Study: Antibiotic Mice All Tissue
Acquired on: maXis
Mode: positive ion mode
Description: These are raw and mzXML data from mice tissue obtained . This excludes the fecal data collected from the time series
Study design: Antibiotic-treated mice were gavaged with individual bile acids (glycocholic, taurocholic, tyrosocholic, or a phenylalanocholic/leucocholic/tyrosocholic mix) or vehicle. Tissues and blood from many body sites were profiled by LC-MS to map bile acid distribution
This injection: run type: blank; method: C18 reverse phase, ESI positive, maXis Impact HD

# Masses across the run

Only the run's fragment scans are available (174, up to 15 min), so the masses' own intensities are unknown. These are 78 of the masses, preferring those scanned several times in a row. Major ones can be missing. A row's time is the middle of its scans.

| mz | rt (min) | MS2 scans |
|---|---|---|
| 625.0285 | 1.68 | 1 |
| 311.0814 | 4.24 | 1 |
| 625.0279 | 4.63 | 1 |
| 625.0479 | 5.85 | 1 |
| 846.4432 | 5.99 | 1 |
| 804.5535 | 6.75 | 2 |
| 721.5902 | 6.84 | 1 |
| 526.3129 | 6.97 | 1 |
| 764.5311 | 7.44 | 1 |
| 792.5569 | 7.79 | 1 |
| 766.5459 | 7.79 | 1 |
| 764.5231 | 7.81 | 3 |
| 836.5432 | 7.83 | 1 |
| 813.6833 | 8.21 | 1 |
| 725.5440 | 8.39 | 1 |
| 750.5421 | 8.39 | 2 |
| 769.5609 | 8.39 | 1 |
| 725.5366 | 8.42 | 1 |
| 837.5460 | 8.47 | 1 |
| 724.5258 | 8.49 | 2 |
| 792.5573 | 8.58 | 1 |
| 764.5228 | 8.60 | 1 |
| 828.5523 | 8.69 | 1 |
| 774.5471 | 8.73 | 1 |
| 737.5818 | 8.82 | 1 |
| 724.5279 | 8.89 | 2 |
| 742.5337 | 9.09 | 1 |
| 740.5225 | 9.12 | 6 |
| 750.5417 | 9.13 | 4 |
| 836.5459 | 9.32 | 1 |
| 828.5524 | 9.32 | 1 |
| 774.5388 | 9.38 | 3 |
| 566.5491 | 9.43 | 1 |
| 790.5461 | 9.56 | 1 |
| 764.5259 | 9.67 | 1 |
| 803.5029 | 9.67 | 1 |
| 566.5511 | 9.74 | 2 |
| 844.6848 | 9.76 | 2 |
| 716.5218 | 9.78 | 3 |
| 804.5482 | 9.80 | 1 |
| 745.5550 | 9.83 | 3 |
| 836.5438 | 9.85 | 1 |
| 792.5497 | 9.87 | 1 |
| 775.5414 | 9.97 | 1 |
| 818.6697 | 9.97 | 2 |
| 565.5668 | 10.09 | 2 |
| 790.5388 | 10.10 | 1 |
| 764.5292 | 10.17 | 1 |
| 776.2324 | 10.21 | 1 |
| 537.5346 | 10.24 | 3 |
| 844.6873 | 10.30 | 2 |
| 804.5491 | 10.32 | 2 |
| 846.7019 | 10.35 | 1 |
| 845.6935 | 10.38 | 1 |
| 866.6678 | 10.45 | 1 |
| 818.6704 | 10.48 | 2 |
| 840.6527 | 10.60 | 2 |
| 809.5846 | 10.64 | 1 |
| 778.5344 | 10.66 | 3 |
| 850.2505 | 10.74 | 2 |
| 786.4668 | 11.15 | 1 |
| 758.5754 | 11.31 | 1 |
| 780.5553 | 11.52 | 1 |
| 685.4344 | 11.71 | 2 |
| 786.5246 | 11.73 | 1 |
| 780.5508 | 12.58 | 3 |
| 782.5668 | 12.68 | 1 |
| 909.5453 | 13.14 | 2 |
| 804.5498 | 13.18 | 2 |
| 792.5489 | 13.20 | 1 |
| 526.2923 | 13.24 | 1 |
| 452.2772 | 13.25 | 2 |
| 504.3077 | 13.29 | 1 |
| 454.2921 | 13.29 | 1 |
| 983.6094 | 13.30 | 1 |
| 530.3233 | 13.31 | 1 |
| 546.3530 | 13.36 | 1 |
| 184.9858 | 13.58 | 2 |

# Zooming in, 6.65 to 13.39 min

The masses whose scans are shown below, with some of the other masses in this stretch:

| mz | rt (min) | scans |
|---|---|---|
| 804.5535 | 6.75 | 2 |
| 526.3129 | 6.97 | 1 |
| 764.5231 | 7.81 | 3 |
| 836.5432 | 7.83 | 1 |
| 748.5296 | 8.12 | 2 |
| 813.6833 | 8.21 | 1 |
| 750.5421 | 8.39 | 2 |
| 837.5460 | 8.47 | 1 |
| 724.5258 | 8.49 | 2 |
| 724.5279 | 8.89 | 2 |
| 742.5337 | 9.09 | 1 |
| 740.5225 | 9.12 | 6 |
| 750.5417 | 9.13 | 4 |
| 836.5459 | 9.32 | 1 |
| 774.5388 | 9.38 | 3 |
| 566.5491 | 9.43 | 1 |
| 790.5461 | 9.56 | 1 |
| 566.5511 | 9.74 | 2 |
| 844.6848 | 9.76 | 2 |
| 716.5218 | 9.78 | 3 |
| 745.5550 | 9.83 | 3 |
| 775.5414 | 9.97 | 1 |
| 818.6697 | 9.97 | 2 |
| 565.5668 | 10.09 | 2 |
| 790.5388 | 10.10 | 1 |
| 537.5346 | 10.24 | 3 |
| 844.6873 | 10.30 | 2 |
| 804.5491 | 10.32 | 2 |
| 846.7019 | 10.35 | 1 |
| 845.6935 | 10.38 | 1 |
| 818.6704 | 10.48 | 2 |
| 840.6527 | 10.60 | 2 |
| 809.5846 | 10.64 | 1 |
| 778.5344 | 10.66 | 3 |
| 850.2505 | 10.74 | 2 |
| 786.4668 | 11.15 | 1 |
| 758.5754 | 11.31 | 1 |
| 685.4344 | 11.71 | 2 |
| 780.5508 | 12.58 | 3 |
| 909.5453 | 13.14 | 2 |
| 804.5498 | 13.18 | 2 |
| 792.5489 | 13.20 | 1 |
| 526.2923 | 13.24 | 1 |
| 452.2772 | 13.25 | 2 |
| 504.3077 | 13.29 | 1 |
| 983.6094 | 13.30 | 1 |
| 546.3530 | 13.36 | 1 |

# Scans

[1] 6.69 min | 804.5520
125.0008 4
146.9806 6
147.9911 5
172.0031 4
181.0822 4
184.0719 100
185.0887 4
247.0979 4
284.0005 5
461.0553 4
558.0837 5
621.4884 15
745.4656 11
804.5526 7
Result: C46H79NO8P+; most likely C46H78NO8P as [M+H]+. No structure assigned. Estimated probability 0.77.
Peak assignments:
- 804.5526 precursor
- 125.0008 C2H6O4P+

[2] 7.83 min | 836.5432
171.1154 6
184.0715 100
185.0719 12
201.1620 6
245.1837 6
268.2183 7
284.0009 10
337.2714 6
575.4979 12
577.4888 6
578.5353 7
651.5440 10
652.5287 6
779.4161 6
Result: C46H79NO10P+; most likely C46H78NO10P as [M+H]+. No structure assigned. Estimated probability 1.00.
Peak assignments:
- 337.2714 C21H37O3+
- 201.1620 C15H21+
- 171.1154 C13H15+

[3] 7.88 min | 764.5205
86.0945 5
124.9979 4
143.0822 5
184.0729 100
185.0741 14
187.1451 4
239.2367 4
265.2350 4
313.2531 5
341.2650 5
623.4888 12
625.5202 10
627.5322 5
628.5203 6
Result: Best ion formula, uncertain: C43H75NO8P+. This scan alone may not settle the call. Estimated probability 0.65.
Peak assignments:
- 627.5322 C41H71O4+ loss of C2H4NO4P
- 625.5202 C41H69O4+ loss of C2H6NO4P
- 313.2531 C22H33O+
- 239.2367 C16H31O+

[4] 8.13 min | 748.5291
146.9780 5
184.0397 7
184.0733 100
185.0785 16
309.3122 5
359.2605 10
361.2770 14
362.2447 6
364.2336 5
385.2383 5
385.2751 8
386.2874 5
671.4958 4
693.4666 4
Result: Ion formula C43H75NO7P+; adduct and structure open. Estimated probability 0.96. Class: Glycerophospholipids.
Peak assignments:
- 671.4958 C38H72O7P+ loss of C5H3N
- 385.2383 C24H33O4+
- 361.2770 C26H35N+•
- 309.3122 C21H41O+
- 184.0397 C11H6NO2+

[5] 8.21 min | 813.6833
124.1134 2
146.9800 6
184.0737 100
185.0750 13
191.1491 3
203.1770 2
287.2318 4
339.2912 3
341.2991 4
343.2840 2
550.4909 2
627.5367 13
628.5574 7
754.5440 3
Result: C47H94N2O6P+; most likely C47H93N2O6P as [M+H]+. No structure assigned. Estimated probability 0.93.

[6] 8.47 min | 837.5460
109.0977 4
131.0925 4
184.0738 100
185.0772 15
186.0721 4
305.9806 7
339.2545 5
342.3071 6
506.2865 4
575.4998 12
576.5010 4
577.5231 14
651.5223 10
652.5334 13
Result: Likely the lipid PS 40:6 (C46H78NO10P, [M+H]+). What was isolated is the M+1 isotope of that ion. Estimated probability 0.79.

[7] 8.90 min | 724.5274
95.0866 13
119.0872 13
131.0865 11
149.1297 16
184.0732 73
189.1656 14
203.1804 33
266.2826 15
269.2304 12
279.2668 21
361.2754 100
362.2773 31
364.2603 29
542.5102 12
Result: Ion formula C41H75NO7P+; adduct and structure open. Estimated probability 1.00.
Peak assignments:
- 542.5102 C33H68NO4+ loss of C8H7O3P
- 279.2668 C19H35O+
- 266.2826 C18H36N+
- 203.1804 C15H23+

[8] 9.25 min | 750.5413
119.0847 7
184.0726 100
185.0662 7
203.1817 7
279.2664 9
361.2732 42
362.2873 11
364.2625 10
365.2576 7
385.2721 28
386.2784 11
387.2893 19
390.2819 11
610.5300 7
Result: Ion formula C43H77NO7P+; adduct and structure open. Estimated probability 0.99.
Peak assignments:
- 610.5300 C37H73NO3P+ loss of C6H4O4
- 387.2893 C25H39O3+
- 361.2732 C23H37O3+
- 279.2664 C19H35O+
- 119.0847 C9H11+

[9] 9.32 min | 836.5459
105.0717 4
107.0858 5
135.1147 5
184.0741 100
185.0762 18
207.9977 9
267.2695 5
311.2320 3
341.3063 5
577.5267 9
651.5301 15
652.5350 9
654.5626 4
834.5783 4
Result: C46H79NO10P+; most likely C46H78NO10P as [M+H]+. No structure assigned. Estimated probability 0.93. Class: Glycerophospholipids.
Peak assignments:
- 341.3063 C21H41O3+
- 267.2695 C18H35O+
- 107.0858 C8H11+

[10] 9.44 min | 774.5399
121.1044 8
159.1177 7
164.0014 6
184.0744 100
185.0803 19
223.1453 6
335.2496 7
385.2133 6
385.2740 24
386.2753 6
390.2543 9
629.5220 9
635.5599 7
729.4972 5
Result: Best ion formula, uncertain: C45H77NO7P+. Estimated probability 0.74. Class: Glycerophospholipids.
Peak assignments:
- 385.2740 C25H37O3+
- 223.1453 C10H24O3P+
- 159.1177 C12H15+

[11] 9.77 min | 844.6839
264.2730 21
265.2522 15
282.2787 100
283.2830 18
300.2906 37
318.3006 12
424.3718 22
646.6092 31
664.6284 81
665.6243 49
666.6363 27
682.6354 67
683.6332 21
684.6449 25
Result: C48H94NO10+; most likely C48H93NO10 as [M+H]+. No structure assigned. Estimated probability 0.95.
Peak assignments:
- 684.6449 C42H86NO5+ loss of C6H8O5
- 683.6332 C46H83O3+
- 682.6354 C42H84NO5+ loss of C6H10O5
- 666.6363 C42H84NO4+ loss of C6H10O6
- 665.6243 C46H81O2+
- 646.6092 C42H80NO3+ loss of C6H14O7
- 424.3718 C30H48O+•
- 318.3006 C18H40NO3+
- 300.2906 C18H38NO2+
- 282.2787 C18H36NO+
- 265.2522 C18H33O+

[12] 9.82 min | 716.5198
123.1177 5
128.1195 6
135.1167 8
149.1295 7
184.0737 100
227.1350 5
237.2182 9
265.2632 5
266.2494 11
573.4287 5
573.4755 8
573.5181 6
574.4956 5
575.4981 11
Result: Ion formula C39H75NO8P+; adduct and structure open. Estimated probability 0.98.
Peak assignments:
- 575.4981 C37H67O4+ loss of C2H8NO4P
- 574.4956 C33H69NO4P+ loss of C6H6O4
- 573.4287 C32H62O6P+ loss of C7H13NO2
- 266.2494 C17H32NO+
- 135.1167 C10H15+
- 123.1177 C9H15+

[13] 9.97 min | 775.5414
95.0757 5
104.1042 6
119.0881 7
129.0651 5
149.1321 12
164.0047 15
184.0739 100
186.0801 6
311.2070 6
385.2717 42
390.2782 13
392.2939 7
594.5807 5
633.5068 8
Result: Fragments with one fitting formula: 149.1321 C11H17+, 129.0651 C5H9N2O2+. No formula scored well. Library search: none.

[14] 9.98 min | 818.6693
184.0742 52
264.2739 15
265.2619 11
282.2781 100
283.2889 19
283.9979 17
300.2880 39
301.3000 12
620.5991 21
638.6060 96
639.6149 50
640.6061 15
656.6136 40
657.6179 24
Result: Level 4: C46H91NO10 | [M+H]+.
Peak assignments:
- 657.6179 C44H81O3+
- 656.6136 C40H82NO5+ loss of C6H10O5
- 640.6061 C43H78NO2+
- 638.6060 C40H80NO4+ loss of C6H12O6
- 620.5991 C40H78NO3+ loss of C6H14O7
- 300.2880 C18H38NO2+
- 282.2781 C18H36NO+

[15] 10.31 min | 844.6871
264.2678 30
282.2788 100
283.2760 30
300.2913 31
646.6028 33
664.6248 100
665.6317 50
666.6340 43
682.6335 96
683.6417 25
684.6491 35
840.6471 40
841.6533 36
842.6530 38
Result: C48H94NO10+; most likely C48H93NO10 as [M+H]+. No structure assigned. Estimated probability 0.95. Class: Sphingolipids.
Peak assignments:
- 684.6491 C42H86NO5+ loss of C6H8O5
- 682.6335 C42H84NO5+ loss of C6H10O5
- 666.6340 C42H84NO4+ loss of C6H10O6
- 664.6248 C42H82NO4+ loss of C6H12O6
- 646.6028 C46H78O+•
- 300.2913 C18H38NO2+
- 282.2788 C18H36NO+
- 264.2678 C18H34N+

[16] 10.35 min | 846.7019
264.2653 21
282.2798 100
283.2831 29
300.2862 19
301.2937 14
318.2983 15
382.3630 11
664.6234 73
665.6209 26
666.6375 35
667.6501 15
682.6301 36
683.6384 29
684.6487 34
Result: C48H96NO10+; most likely C48H95NO10 as [M+H]+. No structure assigned. Estimated probability 0.95.
Peak assignments:
- 684.6487 C42H86NO5+ loss of C6H10O5
- 682.6301 C42H84NO5+ loss of C6H12O5
- 666.6375 C42H84NO4+ loss of C6H12O6
- 665.6209 C46H81O2+
- 664.6234 C42H82NO4+ loss of C6H14O6
- 318.2983 C18H40NO3+
- 282.2798 C18H36NO+

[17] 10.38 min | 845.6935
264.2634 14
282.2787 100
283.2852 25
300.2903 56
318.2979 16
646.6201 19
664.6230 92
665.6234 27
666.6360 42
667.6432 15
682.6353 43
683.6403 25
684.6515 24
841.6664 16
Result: Tentatively the lipid HexCer 42:1;O4 (C48H93NO10, [M+H]+). What was isolated is the M+1 isotope of that ion. Estimated probability 0.64.

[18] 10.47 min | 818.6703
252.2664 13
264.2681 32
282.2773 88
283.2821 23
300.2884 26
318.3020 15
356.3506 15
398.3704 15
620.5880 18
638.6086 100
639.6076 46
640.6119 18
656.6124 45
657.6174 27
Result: C46H92NO10+; most likely C46H91NO10 as [M+H]+. No structure assigned. Estimated probability 0.97.
Peak assignments:
- 657.6174 C44H81O3+
- 656.6124 C40H82NO5+ loss of C6H10O5
- 639.6076 C44H79O2+
- 638.6086 C40H80NO4+ loss of C6H12O6
- 620.5880 C44H76O+•
- 356.3506 C22H46NO2+
- 318.3020 C18H40NO3+
- 300.2884 C18H38NO2+
- 282.2773 C18H36NO+
- 264.2681 C18H34N+
- 252.2664 C17H34N+

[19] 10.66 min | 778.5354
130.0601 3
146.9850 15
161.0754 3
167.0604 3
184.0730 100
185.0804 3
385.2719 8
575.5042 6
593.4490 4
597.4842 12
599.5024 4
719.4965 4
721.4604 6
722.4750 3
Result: [M+H]+ of PC 36:6, C44H76NO8P. Estimated probability 0.92.
Peak assignments:
- 599.5024 C39H67O4+ loss of C5H10NO4P
- 575.5042 C37H67O4+
- 146.9850 C4H4O4P+

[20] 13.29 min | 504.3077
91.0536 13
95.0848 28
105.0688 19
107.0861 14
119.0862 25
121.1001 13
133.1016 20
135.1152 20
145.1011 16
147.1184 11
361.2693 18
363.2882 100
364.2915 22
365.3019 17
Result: lysophosphatidylethanolamine; LPE 20:3; C25H46NO7P; [M+H]+.
Peak assignments:
- 365.3019 C23H41O3+ loss of C2H6NO4P
- 363.2882 C23H39O3+ loss of C2H8NO4P
- 145.1011 C11H13+
- 133.1016 C10H13+
- 121.1001 C9H13+
- 119.0862 C9H11+
- 107.0861 C8H11+
- 105.0688 C8H9+
- 95.0848 C7H11+
- 91.0536 C7H7+

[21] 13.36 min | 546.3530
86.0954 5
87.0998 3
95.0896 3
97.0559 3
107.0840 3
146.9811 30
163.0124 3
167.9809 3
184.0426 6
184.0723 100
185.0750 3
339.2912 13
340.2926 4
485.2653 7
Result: C28H53NO7P+; most likely C28H52NO7P as [M+H]+. No structure assigned. Estimated probability 0.80.
Peak assignments:
- 339.2912 C21H39O3+
- 86.0954 C5H12N+

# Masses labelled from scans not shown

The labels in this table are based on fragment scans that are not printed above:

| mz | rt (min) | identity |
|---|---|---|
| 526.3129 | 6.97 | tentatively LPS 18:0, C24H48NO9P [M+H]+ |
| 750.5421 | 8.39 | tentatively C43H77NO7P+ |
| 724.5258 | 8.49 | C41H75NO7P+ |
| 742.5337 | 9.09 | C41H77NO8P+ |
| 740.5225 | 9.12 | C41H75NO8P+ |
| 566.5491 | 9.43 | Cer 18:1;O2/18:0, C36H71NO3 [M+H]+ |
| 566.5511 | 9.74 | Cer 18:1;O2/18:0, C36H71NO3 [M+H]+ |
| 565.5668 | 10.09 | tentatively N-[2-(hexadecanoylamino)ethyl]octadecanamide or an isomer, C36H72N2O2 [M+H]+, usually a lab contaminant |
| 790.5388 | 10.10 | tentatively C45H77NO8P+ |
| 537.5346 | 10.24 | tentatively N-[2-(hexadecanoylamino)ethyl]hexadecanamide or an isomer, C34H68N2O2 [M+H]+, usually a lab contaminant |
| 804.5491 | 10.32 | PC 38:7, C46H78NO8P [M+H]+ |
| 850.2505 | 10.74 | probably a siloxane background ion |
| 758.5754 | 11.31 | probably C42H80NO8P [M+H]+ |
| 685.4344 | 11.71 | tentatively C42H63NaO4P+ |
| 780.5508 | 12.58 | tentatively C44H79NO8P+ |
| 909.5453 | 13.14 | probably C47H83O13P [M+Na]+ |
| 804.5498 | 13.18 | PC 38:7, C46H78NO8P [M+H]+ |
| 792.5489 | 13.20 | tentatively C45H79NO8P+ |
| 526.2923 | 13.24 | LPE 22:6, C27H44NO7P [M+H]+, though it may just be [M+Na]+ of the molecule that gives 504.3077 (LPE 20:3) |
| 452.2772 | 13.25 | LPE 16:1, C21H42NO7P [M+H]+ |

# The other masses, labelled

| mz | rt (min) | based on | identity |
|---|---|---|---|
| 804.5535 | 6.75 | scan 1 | probably C46H78NO8P [M+H]+ |
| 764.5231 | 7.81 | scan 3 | tentatively C43H75NO8P+ |
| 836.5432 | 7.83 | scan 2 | probably C46H78NO10P [M+H]+ |
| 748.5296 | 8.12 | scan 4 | C43H75NO7P+ |
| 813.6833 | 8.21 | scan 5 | probably C47H93N2O6P [M+H]+ |
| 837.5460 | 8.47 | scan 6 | perhaps an isotope peak of C46H79NO10P+ |
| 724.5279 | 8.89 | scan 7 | C41H75NO7P+ |
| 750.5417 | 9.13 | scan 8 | C43H77NO7P+ |
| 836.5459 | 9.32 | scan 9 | probably C46H78NO10P [M+H]+ |
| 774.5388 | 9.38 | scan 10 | tentatively C45H77NO7P+ |
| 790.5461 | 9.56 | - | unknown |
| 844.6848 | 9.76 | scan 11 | probably C48H93NO10 [M+H]+ |
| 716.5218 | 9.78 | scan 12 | C39H75NO8P+ |
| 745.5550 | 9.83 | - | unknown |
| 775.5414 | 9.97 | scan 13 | unknown |
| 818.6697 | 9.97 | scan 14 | probably C46H91NO10 [M+H]+ |
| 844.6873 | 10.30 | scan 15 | probably C48H93NO10 [M+H]+ |
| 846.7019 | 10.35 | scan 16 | probably C48H95NO10 [M+H]+ |
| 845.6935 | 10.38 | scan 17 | perhaps an isotope peak of C48H94NO10+ |
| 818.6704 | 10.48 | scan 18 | probably C46H91NO10 [M+H]+ |
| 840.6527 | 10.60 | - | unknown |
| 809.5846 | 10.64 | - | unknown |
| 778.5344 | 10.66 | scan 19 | PC 36:6, C44H76NO8P [M+H]+ |
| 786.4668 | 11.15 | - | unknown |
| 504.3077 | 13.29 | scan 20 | LPE 20:3, C25H46NO7P [M+H]+ |
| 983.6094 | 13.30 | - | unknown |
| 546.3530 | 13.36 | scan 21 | probably C28H52NO7P [M+H]+ |